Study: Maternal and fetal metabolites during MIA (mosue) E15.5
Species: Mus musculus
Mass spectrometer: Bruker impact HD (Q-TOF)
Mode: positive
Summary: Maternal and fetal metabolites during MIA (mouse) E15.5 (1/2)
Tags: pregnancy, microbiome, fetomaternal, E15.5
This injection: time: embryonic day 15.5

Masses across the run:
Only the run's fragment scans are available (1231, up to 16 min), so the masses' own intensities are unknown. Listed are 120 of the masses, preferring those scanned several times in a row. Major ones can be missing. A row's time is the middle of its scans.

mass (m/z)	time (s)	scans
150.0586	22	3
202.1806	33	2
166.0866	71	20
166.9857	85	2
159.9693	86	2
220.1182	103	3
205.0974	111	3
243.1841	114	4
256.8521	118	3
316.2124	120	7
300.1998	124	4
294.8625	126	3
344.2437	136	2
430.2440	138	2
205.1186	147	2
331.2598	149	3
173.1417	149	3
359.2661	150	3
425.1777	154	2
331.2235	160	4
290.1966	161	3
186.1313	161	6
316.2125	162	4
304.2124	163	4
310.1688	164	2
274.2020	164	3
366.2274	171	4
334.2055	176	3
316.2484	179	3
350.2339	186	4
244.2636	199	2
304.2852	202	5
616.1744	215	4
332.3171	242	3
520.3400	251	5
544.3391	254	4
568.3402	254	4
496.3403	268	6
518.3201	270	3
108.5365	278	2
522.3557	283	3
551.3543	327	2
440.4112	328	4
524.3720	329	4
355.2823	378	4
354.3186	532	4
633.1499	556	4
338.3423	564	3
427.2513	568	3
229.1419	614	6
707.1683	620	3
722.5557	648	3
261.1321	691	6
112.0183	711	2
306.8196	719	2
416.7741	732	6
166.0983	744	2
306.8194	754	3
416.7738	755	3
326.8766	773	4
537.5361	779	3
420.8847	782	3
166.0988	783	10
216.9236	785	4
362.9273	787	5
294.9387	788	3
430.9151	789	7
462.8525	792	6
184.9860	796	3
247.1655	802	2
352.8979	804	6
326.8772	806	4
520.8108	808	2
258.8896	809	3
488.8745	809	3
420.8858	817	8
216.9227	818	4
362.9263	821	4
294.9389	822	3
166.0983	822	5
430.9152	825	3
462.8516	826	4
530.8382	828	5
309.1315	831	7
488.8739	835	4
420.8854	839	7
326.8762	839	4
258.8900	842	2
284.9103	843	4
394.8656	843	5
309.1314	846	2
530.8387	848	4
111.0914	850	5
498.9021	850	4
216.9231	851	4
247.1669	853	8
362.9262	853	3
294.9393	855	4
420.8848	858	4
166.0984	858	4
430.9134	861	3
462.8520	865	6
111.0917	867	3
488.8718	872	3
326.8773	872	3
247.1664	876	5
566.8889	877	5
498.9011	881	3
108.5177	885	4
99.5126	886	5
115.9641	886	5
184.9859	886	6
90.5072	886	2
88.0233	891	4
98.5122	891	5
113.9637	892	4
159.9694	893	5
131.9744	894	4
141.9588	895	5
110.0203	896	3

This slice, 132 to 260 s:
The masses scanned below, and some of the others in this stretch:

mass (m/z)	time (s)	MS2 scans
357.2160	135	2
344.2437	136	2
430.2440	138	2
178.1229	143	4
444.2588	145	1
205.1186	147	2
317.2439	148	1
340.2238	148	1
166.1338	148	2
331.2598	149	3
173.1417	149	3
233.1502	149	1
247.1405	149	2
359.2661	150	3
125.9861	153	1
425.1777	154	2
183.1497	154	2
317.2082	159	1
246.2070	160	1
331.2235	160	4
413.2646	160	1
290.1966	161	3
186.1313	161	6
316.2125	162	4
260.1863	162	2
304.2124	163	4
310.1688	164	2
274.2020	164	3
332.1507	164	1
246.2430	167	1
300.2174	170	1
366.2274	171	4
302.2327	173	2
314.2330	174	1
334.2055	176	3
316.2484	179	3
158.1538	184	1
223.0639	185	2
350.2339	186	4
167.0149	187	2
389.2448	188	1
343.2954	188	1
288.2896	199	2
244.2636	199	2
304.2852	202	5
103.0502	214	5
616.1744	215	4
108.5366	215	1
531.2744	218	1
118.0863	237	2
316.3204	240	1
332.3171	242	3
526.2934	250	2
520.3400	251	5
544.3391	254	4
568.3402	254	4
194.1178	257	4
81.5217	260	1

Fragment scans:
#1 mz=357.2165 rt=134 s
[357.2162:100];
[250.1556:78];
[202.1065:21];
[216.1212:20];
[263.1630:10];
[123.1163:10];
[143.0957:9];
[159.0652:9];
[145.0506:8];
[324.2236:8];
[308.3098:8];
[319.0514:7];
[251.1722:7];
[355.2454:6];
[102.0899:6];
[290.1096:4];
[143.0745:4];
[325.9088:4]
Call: Tentative composition C21H29N2O3+. Confidence 0.60.
Assigned peaks: 102.0899: C5H12NO+; 123.1163: C9H15+; 145.0506: C9H7NO+•; 250.1556: C15H22O3+•; 263.1630: C16H23O3+ (loss of C5H6N2); 357.2162: precursor

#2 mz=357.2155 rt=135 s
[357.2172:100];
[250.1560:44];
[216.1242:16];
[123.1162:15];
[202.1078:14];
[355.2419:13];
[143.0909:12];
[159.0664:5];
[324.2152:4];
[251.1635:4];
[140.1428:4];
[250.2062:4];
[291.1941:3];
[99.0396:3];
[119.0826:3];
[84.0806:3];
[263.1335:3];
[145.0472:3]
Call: Formula: undetermined. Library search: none.

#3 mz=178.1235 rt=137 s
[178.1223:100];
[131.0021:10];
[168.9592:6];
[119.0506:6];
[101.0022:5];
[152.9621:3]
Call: Tentative composition C11H16NO+. This scan alone may not settle the call.

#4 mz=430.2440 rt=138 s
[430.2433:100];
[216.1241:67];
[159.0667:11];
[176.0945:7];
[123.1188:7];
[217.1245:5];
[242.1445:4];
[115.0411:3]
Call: Tentative composition C21H36NO8+. This scan alone may not settle the call.

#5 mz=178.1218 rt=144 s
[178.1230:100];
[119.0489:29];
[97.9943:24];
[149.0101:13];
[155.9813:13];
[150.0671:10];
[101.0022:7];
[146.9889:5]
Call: Tentative composition C11H16NO+.

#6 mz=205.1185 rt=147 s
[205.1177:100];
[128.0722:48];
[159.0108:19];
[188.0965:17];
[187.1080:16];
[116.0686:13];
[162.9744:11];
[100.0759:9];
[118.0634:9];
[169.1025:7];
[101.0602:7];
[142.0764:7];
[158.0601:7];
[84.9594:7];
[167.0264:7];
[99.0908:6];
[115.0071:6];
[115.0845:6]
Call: Losses from the precursor: H2O to 187.1080. Formula: undetermined. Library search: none.

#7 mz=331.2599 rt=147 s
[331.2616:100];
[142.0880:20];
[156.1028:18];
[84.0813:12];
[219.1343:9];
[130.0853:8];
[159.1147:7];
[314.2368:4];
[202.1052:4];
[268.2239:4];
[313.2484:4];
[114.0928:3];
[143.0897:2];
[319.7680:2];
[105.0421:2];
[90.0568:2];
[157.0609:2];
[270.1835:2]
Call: Losses from the precursor: H2O to 313.2484. Formula: undetermined. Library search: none.

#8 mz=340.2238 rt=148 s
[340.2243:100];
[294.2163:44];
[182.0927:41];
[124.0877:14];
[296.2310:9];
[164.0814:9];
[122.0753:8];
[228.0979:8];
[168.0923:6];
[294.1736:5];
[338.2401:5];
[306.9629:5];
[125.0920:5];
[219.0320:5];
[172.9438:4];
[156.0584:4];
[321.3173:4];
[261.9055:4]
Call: Losses from the precursor: CH2O2 to 294.2163. Candidate ion formulas, none certain: C17H30N3O4+ 0.27. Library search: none.

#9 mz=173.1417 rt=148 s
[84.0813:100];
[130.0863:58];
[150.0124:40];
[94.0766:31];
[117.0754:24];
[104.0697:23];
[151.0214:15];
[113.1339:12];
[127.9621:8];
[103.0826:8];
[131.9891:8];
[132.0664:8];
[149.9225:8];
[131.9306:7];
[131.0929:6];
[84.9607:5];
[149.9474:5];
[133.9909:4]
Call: Formula: undetermined. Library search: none.

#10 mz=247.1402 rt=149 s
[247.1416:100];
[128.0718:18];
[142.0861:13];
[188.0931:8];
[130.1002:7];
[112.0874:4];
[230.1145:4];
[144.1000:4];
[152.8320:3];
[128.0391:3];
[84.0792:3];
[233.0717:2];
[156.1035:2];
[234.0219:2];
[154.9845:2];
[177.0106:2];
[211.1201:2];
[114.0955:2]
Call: Formula: undetermined. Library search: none.

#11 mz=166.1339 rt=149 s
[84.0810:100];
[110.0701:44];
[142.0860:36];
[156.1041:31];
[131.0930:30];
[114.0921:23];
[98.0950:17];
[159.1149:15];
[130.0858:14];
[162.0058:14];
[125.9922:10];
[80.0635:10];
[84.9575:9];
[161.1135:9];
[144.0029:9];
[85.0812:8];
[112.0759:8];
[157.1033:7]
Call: Tentative composition C9H16N3+.

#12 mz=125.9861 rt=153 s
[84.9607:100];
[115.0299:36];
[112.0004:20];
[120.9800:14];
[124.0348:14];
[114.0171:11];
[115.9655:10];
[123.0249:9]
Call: Reads as inorganic or metal-containing ion. Confidence 0.80.

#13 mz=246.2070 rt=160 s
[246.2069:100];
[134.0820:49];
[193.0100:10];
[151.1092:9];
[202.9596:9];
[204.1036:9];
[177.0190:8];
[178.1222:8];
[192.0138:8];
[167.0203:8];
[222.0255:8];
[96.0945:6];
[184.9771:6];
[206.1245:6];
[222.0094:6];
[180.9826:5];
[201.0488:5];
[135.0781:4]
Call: Tentative composition C13H28NO3+. This scan alone may not settle the call.

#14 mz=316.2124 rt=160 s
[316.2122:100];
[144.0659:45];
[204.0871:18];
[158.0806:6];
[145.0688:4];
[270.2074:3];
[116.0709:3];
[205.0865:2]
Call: Ion C16H30NO5+, likely [M+H]+ of C16H29NO5; structure open. Confidence 0.99. Likely class: Carboxylic acids and derivatives.
Assigned peaks: 116.0709: C5H10NO2+; 144.0659: C6H10NO3+ (loss of C10H20O2); 158.0806: C7H12NO3+ (loss of C9H18O2); 204.0871: C8H14NO5+ (loss of C8H16); 316.2122: precursor

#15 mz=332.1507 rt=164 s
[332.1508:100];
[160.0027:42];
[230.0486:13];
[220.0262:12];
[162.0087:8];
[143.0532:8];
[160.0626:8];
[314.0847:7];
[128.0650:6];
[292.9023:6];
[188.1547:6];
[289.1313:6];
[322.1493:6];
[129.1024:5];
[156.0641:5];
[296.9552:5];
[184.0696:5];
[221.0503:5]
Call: Formula: undetermined. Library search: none.

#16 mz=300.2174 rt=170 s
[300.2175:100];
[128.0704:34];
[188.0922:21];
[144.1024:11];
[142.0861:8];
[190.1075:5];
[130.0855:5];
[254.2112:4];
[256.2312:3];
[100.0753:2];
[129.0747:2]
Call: Ion C16H30NO4+, likely [M+H]+ of C16H29NO4; structure open. Confidence 0.96. Likely class: Carboxylic acids and derivatives.
Assigned peaks: 100.0753: C5H10NO+; 128.0704: C6H10NO2+ (loss of C10H20O2); 130.0855: C6H12NO2+ (loss of C10H18O2); 142.0861: C7H12NO2+ (loss of C9H18O2); 188.0922: C8H14NO4+ (loss of C8H16); 190.1075: C8H16NO4+ (loss of C8H14); 254.2112: C15H28NO2+ (loss of CH2O2); 300.2175: precursor
Chance of each structure for C16H29NO4 [M+H]+: 4-(2-ethylhexoxy)-4-oxo-2-pyrrolidin-1-ylbutanoic acid, CCCCC(CC)COC(=O)CC(C(=O)O)N1CCCC1, p=22%; CCCCC(CC)COC(=O)CCN1CCCC1C(=O)O (in silico), p=8%; not listed, p=70%

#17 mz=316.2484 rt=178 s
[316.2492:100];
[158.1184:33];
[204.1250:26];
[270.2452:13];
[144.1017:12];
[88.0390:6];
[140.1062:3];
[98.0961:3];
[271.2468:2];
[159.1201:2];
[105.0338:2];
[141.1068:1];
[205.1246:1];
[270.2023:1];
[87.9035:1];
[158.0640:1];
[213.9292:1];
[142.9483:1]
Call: Tentative composition C17H34NO4+. This scan alone may not settle the call.

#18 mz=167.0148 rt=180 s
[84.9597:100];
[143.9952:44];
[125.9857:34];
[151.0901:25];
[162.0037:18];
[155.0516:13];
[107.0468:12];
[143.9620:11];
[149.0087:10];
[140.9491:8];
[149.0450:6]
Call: Reads as manganese adduct ion (MnC6H10NO+). Confidence 0.63.

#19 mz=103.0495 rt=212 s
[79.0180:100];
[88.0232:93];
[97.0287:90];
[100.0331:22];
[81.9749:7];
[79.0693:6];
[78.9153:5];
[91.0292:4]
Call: Formula: undetermined. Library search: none.

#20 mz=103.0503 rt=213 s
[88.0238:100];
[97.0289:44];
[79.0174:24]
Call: Formula: undetermined. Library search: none.

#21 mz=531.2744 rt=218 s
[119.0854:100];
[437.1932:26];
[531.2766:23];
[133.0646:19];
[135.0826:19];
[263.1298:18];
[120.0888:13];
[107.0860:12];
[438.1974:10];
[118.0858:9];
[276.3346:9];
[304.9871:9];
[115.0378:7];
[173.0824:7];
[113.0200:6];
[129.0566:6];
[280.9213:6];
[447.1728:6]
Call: Formula: undetermined. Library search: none.

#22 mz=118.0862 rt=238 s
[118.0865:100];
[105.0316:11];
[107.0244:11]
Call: Tentative composition C5H12NO2+. This scan alone may not settle the call.

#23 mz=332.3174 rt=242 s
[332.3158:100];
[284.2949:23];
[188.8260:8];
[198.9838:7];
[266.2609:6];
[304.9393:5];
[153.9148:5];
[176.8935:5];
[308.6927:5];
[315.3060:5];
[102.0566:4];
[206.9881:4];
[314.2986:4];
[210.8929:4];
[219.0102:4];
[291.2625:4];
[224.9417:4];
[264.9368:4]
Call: Tentative composition C19H42NO3+. This scan alone may not settle the call.

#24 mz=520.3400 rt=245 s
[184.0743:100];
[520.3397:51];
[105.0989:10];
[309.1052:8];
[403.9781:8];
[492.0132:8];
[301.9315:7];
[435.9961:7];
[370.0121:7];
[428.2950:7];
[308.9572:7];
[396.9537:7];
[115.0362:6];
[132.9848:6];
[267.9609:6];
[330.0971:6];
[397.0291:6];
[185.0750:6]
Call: Likely the lipid LPC 18:2 (C26H50NO7P, [M+H]+). Confidence 0.75.

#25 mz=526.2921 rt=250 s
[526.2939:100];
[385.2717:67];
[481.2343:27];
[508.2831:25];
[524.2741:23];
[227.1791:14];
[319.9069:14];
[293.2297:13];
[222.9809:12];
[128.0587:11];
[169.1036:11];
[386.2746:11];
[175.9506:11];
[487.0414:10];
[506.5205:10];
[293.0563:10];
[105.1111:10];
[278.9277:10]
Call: Tentative composition C27H45NO7P+.

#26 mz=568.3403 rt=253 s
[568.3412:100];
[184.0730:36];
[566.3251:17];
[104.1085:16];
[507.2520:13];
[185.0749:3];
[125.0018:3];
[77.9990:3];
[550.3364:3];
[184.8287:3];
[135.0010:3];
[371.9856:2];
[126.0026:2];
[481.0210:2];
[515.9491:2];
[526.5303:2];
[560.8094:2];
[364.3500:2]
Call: Likely the lipid LPC 22:6 (C30H50NO7P, [M+H]+).

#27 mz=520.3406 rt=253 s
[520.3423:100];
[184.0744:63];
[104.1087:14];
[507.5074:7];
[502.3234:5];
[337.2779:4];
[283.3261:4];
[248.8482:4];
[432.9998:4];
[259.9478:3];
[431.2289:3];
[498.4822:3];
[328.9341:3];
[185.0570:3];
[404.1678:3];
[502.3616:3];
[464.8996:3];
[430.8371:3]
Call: Formula: undetermined. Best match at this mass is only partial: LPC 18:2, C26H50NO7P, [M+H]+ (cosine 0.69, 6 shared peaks).

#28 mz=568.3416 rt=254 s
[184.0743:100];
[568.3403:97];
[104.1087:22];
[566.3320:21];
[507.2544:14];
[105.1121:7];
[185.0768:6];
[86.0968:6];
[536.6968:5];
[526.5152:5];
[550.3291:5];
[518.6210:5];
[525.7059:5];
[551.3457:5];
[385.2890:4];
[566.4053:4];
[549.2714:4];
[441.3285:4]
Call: Tentatively the lipid LPC 22:6 (C30H50NO7P, [M+H]+). Confidence 0.51.
Assigned peaks: 86.0968: C5H12N+; 385.2890: C29H37+; 550.3291: C30H49NO6P+ (loss of H2O); 568.3403: precursor

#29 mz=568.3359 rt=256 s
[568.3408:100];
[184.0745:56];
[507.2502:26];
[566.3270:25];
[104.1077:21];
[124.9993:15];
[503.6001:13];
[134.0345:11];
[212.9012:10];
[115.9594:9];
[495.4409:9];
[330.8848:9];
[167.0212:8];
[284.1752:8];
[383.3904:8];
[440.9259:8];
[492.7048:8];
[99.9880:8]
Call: Ion formula C30H51NO7P+; adduct and structure open. This scan alone may not settle the call.

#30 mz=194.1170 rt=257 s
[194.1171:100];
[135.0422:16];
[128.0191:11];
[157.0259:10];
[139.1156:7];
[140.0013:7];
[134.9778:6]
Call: Tentative composition C11H16NO2+.

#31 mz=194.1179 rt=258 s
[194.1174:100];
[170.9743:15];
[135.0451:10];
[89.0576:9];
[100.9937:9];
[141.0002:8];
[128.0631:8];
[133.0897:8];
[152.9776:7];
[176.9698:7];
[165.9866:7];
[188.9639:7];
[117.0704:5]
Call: Tentative composition C11H16NO2+. This scan alone may not settle the call.

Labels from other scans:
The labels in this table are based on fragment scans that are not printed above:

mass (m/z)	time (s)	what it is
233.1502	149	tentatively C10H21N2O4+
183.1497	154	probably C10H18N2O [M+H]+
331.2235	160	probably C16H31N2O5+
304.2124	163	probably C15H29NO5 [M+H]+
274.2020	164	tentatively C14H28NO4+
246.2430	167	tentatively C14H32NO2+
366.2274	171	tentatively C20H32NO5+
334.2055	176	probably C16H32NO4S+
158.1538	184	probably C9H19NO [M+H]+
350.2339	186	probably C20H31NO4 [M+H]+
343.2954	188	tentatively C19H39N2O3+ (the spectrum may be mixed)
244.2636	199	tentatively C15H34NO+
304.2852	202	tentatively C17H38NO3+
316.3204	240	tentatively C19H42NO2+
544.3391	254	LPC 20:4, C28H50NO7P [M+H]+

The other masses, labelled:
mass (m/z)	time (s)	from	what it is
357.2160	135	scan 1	tentatively C21H29N2O3+
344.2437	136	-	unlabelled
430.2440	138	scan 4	tentatively C21H36NO8+
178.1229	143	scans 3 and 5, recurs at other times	tentatively C11H16NO+ (perhaps background, or a peak's tail)
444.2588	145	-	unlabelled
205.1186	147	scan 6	unlabelled
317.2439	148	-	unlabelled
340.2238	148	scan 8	unlabelled
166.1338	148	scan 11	tentatively C9H16N3+
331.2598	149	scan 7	unlabelled
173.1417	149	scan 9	unlabelled
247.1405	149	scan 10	unlabelled
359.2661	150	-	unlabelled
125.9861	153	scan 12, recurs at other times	probably an inorganic or metal-containing ion (perhaps background, or a peak's tail)
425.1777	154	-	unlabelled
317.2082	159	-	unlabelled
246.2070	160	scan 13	tentatively C13H28NO3+
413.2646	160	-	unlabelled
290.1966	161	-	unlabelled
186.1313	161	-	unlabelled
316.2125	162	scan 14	probably C16H29NO5 [M+H]+
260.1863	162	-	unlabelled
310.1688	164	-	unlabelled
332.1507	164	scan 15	unlabelled
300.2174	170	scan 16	probably C16H29NO4 [M+H]+
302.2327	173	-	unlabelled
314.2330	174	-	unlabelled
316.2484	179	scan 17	tentatively C17H34NO4+
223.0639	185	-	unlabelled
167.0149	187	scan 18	probably a manganese adduct ion
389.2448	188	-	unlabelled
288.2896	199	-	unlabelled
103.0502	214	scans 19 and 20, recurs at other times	unlabelled (perhaps background, or a peak's tail)
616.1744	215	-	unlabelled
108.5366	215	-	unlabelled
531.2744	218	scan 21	unlabelled
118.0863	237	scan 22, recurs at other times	tentatively C5H12NO2+ (perhaps background, or a peak's tail)
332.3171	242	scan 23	tentatively C19H42NO3+
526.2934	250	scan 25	tentatively C27H45NO7P+
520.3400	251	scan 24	likely LPC 18:2, C26H50NO7P [M+H]+
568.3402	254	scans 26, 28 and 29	likely LPC 22:6, C30H50NO7P [M+H]+
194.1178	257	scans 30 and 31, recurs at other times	tentatively C11H16NO2+ (perhaps background, or a peak's tail)
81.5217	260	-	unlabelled